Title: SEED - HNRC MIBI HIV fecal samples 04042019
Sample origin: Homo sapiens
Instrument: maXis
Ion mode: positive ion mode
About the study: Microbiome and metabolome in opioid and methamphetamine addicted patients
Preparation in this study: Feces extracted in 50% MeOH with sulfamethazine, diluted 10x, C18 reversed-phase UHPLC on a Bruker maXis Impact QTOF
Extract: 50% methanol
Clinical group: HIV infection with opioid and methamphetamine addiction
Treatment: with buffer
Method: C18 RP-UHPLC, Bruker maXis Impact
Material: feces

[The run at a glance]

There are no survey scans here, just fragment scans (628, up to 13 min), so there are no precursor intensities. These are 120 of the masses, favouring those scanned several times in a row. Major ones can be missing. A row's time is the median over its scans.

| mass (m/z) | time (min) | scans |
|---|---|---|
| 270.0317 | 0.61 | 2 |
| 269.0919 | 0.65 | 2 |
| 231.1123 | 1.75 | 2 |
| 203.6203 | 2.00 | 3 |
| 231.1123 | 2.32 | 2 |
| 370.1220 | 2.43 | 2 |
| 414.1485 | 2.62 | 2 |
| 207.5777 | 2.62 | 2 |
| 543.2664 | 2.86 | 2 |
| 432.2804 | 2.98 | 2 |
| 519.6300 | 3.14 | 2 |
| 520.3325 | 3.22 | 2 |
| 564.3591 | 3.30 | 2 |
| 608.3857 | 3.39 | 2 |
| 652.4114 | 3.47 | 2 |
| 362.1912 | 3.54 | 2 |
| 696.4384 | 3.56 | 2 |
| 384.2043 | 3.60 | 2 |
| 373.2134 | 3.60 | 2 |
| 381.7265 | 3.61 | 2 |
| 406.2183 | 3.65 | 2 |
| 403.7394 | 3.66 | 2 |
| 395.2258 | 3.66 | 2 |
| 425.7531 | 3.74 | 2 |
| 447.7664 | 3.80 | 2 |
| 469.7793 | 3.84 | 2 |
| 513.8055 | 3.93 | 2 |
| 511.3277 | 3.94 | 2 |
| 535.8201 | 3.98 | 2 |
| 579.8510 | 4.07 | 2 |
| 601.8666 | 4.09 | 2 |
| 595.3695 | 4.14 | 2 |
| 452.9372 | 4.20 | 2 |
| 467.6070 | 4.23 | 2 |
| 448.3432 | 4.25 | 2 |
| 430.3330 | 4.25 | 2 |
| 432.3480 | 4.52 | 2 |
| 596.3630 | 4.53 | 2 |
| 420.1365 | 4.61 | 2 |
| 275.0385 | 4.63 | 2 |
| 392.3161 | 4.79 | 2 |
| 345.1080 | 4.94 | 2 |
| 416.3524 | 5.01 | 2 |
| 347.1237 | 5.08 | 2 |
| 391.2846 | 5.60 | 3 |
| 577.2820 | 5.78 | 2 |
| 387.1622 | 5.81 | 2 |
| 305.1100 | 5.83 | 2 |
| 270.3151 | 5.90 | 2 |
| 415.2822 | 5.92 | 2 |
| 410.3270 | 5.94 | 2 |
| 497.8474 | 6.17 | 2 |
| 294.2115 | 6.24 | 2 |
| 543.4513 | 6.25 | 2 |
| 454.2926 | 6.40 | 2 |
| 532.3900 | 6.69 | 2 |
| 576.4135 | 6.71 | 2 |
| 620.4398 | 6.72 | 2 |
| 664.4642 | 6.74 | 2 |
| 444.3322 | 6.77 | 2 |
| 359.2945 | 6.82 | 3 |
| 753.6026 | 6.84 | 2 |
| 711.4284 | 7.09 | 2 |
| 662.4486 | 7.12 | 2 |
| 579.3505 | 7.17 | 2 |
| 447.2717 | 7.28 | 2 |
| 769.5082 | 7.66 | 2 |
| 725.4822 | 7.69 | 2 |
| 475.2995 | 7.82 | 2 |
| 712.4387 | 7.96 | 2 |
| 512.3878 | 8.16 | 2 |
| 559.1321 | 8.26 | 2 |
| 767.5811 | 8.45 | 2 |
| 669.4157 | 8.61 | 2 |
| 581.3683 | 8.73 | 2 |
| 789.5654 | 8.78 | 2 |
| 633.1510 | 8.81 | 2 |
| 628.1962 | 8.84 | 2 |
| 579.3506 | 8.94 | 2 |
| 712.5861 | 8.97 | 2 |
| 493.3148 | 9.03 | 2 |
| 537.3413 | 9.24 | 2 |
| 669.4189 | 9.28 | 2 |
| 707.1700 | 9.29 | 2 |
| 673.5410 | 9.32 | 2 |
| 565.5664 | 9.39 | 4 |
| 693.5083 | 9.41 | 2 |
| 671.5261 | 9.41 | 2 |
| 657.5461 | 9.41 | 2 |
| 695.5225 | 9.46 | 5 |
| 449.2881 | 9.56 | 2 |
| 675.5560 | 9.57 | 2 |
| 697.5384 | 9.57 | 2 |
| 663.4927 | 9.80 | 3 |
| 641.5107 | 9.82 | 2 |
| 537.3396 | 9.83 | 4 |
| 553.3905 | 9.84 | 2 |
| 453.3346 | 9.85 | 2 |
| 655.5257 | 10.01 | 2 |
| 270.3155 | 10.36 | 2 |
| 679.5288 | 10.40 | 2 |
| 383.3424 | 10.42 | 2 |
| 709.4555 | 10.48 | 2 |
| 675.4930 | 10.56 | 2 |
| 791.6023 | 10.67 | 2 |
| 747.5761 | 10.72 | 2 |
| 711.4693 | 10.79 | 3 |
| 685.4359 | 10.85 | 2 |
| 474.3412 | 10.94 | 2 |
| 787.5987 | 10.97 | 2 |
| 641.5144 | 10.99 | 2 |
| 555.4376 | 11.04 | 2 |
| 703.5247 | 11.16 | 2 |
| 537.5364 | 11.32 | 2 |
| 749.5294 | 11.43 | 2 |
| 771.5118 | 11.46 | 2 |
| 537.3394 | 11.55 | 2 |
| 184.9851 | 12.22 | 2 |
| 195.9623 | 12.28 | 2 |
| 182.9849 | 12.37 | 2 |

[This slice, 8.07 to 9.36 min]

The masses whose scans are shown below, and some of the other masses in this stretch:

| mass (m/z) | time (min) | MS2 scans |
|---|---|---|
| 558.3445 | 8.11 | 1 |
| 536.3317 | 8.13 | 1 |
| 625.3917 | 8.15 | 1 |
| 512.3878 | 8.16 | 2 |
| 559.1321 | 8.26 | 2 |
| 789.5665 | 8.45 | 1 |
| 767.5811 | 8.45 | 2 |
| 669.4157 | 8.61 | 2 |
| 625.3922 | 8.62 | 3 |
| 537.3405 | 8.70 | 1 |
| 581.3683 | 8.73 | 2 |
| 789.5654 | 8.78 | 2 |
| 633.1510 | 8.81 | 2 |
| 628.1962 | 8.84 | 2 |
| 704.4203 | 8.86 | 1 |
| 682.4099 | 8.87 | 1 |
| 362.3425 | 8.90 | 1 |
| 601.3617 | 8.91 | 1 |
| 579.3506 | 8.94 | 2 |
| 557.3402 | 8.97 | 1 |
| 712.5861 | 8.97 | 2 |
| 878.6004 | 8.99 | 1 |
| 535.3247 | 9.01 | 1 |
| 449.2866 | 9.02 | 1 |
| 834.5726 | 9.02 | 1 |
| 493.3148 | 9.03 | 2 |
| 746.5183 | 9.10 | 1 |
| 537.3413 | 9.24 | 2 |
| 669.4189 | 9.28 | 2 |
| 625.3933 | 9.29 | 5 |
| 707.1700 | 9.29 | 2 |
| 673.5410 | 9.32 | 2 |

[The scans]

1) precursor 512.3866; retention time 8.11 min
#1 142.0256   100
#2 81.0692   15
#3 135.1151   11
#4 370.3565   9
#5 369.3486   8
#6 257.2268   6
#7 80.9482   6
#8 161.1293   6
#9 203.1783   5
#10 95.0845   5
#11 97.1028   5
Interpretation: Assigned ions: 142.0256 C2H9NO4P+, 81.0692 C6H9+. Ion C29H55NO4P+, likely [M+H]+ of C29H54NO4P; structure open. Estimated probability 0.78. Likely class: Steroids and steroid derivatives.
Chance of each structure for C29H54NO4P [M+H]+:
CC(C)CCCC(C)C1CCC2C3CCC4CC(OP(=O)(O)OCCN)CCC4(C)C3CCC12C (in silico): 16%
something else: 84%

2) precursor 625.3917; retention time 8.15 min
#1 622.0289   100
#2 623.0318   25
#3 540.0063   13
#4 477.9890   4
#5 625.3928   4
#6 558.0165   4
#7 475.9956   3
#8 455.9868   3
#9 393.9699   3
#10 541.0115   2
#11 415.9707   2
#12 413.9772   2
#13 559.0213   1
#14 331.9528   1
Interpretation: Ion formula probably C34H57O10+. This spectrum alone may not be enough to confirm it. Some main peaks are unassigned, so the spectrum may be mixed.

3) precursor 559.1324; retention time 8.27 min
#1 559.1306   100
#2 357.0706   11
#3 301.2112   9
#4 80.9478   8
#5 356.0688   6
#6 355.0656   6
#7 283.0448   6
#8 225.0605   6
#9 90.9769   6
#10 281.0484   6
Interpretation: Reads as siloxane background ion. A better scan would help confirm this. Estimated probability 0.93.

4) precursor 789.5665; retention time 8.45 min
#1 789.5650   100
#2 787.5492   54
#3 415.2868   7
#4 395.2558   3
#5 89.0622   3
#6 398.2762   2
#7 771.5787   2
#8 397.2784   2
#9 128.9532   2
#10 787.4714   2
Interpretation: Ion formula probably C48H78NaO7+.

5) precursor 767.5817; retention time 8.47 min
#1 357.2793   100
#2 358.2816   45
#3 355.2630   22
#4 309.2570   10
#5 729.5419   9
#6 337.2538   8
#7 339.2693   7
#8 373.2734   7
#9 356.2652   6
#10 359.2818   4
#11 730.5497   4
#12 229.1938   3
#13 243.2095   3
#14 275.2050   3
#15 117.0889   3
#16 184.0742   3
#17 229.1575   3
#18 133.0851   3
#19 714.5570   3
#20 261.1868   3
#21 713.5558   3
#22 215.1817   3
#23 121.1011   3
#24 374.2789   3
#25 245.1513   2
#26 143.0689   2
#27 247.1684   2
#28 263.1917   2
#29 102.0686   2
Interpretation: Fragment formulas: 373.2734 C24H37O3+, 355.2630 C24H35O2+, 309.2570 C23H33+. Ion formula C48H79O7+; adduct and structure open.

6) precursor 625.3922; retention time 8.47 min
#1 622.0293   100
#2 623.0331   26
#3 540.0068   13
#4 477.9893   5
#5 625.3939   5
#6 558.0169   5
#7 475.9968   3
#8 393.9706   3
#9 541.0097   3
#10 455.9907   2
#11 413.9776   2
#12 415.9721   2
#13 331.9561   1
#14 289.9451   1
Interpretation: Ion formula probably C34H57O10+. This spectrum alone may not be enough to confirm it. Some main peaks are unassigned, so the spectrum may be mixed.

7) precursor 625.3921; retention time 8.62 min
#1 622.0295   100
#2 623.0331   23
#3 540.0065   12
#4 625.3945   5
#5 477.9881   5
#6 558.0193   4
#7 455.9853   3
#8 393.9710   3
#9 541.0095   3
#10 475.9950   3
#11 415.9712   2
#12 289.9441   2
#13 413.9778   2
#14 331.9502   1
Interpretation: Ion formula probably C34H57O10+. This spectrum alone may not be enough to confirm it. Some main peaks are unassigned, so the spectrum may be mixed.

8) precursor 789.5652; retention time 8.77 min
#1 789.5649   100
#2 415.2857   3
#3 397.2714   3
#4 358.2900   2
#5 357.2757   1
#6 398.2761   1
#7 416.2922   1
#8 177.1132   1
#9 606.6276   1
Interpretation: Ion formula probably C48H78NaO7+.

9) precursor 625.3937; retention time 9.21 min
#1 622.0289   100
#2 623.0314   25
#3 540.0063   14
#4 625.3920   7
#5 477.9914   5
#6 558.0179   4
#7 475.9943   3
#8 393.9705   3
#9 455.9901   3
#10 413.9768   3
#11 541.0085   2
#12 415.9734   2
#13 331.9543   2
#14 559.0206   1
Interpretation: Ion formula probably C32H58NaO10+. This ion alone may not settle the call. Some main peaks are unassigned, so the spectrum may be mixed.

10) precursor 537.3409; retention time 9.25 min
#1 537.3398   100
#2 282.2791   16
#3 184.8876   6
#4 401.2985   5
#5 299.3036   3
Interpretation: Ion formula probably C28H50NaO8+. This ion alone may not settle the call.

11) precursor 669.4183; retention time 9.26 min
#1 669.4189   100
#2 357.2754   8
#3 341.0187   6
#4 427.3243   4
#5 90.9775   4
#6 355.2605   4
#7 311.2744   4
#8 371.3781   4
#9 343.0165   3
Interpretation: Ion formula probably C34H62NaO11+. This ion alone may not settle the call.

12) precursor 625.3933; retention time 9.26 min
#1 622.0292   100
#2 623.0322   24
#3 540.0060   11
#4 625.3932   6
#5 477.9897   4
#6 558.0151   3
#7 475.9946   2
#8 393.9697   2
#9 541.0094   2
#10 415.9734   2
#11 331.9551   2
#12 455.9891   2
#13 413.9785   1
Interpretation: Ion formula probably C32H58NaO10+. This ion alone may not settle the call. Some main peaks are unassigned, so the spectrum may be mixed.

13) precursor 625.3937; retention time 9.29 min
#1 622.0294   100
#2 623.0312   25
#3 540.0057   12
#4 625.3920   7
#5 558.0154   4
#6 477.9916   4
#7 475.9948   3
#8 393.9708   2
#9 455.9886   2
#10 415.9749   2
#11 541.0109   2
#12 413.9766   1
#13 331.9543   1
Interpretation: Ion formula probably C32H58NaO10+. This ion alone may not settle the call. Some main peaks are unassigned, so the spectrum may be mixed.

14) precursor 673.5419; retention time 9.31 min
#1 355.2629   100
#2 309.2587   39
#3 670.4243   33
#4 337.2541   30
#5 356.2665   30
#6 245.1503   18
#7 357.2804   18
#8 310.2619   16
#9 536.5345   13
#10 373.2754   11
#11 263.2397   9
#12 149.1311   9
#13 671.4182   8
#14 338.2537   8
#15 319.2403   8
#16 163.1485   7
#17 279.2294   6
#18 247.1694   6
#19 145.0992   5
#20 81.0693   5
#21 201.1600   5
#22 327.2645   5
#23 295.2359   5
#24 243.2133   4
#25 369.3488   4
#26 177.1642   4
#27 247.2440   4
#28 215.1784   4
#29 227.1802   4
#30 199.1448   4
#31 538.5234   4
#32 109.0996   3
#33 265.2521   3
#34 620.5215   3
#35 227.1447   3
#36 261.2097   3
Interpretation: Ion formula C42H73O6+; adduct and structure open. A better scan would help confirm this.

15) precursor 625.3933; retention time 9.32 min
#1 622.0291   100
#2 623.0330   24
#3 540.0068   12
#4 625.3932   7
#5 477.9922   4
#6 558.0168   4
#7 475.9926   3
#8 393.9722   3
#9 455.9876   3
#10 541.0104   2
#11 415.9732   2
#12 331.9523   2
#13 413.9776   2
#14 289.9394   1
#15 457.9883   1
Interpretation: Ion formula C32H58NaO10+; adduct and structure open. This ion alone may not settle the call. Some main peaks are unassigned, so the spectrum may be mixed.

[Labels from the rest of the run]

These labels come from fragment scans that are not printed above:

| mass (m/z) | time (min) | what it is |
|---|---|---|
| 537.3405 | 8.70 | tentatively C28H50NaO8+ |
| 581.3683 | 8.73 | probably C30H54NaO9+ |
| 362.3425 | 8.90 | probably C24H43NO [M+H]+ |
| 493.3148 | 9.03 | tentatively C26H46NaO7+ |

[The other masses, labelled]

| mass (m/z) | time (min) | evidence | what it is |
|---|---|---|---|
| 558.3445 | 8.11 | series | probably a PEG-type polymer or detergent, in a series with steps of C2H4O |
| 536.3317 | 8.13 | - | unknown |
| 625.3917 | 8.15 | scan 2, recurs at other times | tentatively C34H57O10+ (the spectrum may be mixed) (perhaps background, or a peak's tail) |
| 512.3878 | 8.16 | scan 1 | probably C29H54NO4P [M+H]+ |
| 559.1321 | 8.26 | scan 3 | probably a siloxane background ion |
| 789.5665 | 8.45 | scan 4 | tentatively C48H78NaO7+ |
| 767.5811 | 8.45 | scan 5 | probably C48H79O7+ |
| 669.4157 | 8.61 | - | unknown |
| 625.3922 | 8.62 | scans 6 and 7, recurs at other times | tentatively C34H57O10+ (the spectrum may be mixed) (perhaps background, or a peak's tail) |
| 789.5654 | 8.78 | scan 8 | tentatively C48H78NaO7+ |
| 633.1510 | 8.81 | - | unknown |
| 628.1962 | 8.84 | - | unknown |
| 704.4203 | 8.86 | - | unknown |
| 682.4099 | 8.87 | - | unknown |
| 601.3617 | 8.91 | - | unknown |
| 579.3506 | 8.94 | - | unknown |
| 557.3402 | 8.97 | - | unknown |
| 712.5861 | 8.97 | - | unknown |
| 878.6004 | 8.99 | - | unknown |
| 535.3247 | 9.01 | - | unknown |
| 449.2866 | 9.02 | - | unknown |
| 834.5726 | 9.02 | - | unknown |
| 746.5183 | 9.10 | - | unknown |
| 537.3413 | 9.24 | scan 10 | tentatively C28H50NaO8+ |
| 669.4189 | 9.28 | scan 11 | tentatively C34H62NaO11+ |
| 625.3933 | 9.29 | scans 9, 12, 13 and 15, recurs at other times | tentatively C32H58NaO10+ (the spectrum may be mixed) (perhaps background, or a peak's tail) |
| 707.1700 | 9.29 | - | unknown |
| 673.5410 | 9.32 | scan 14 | probably C42H73O6+ |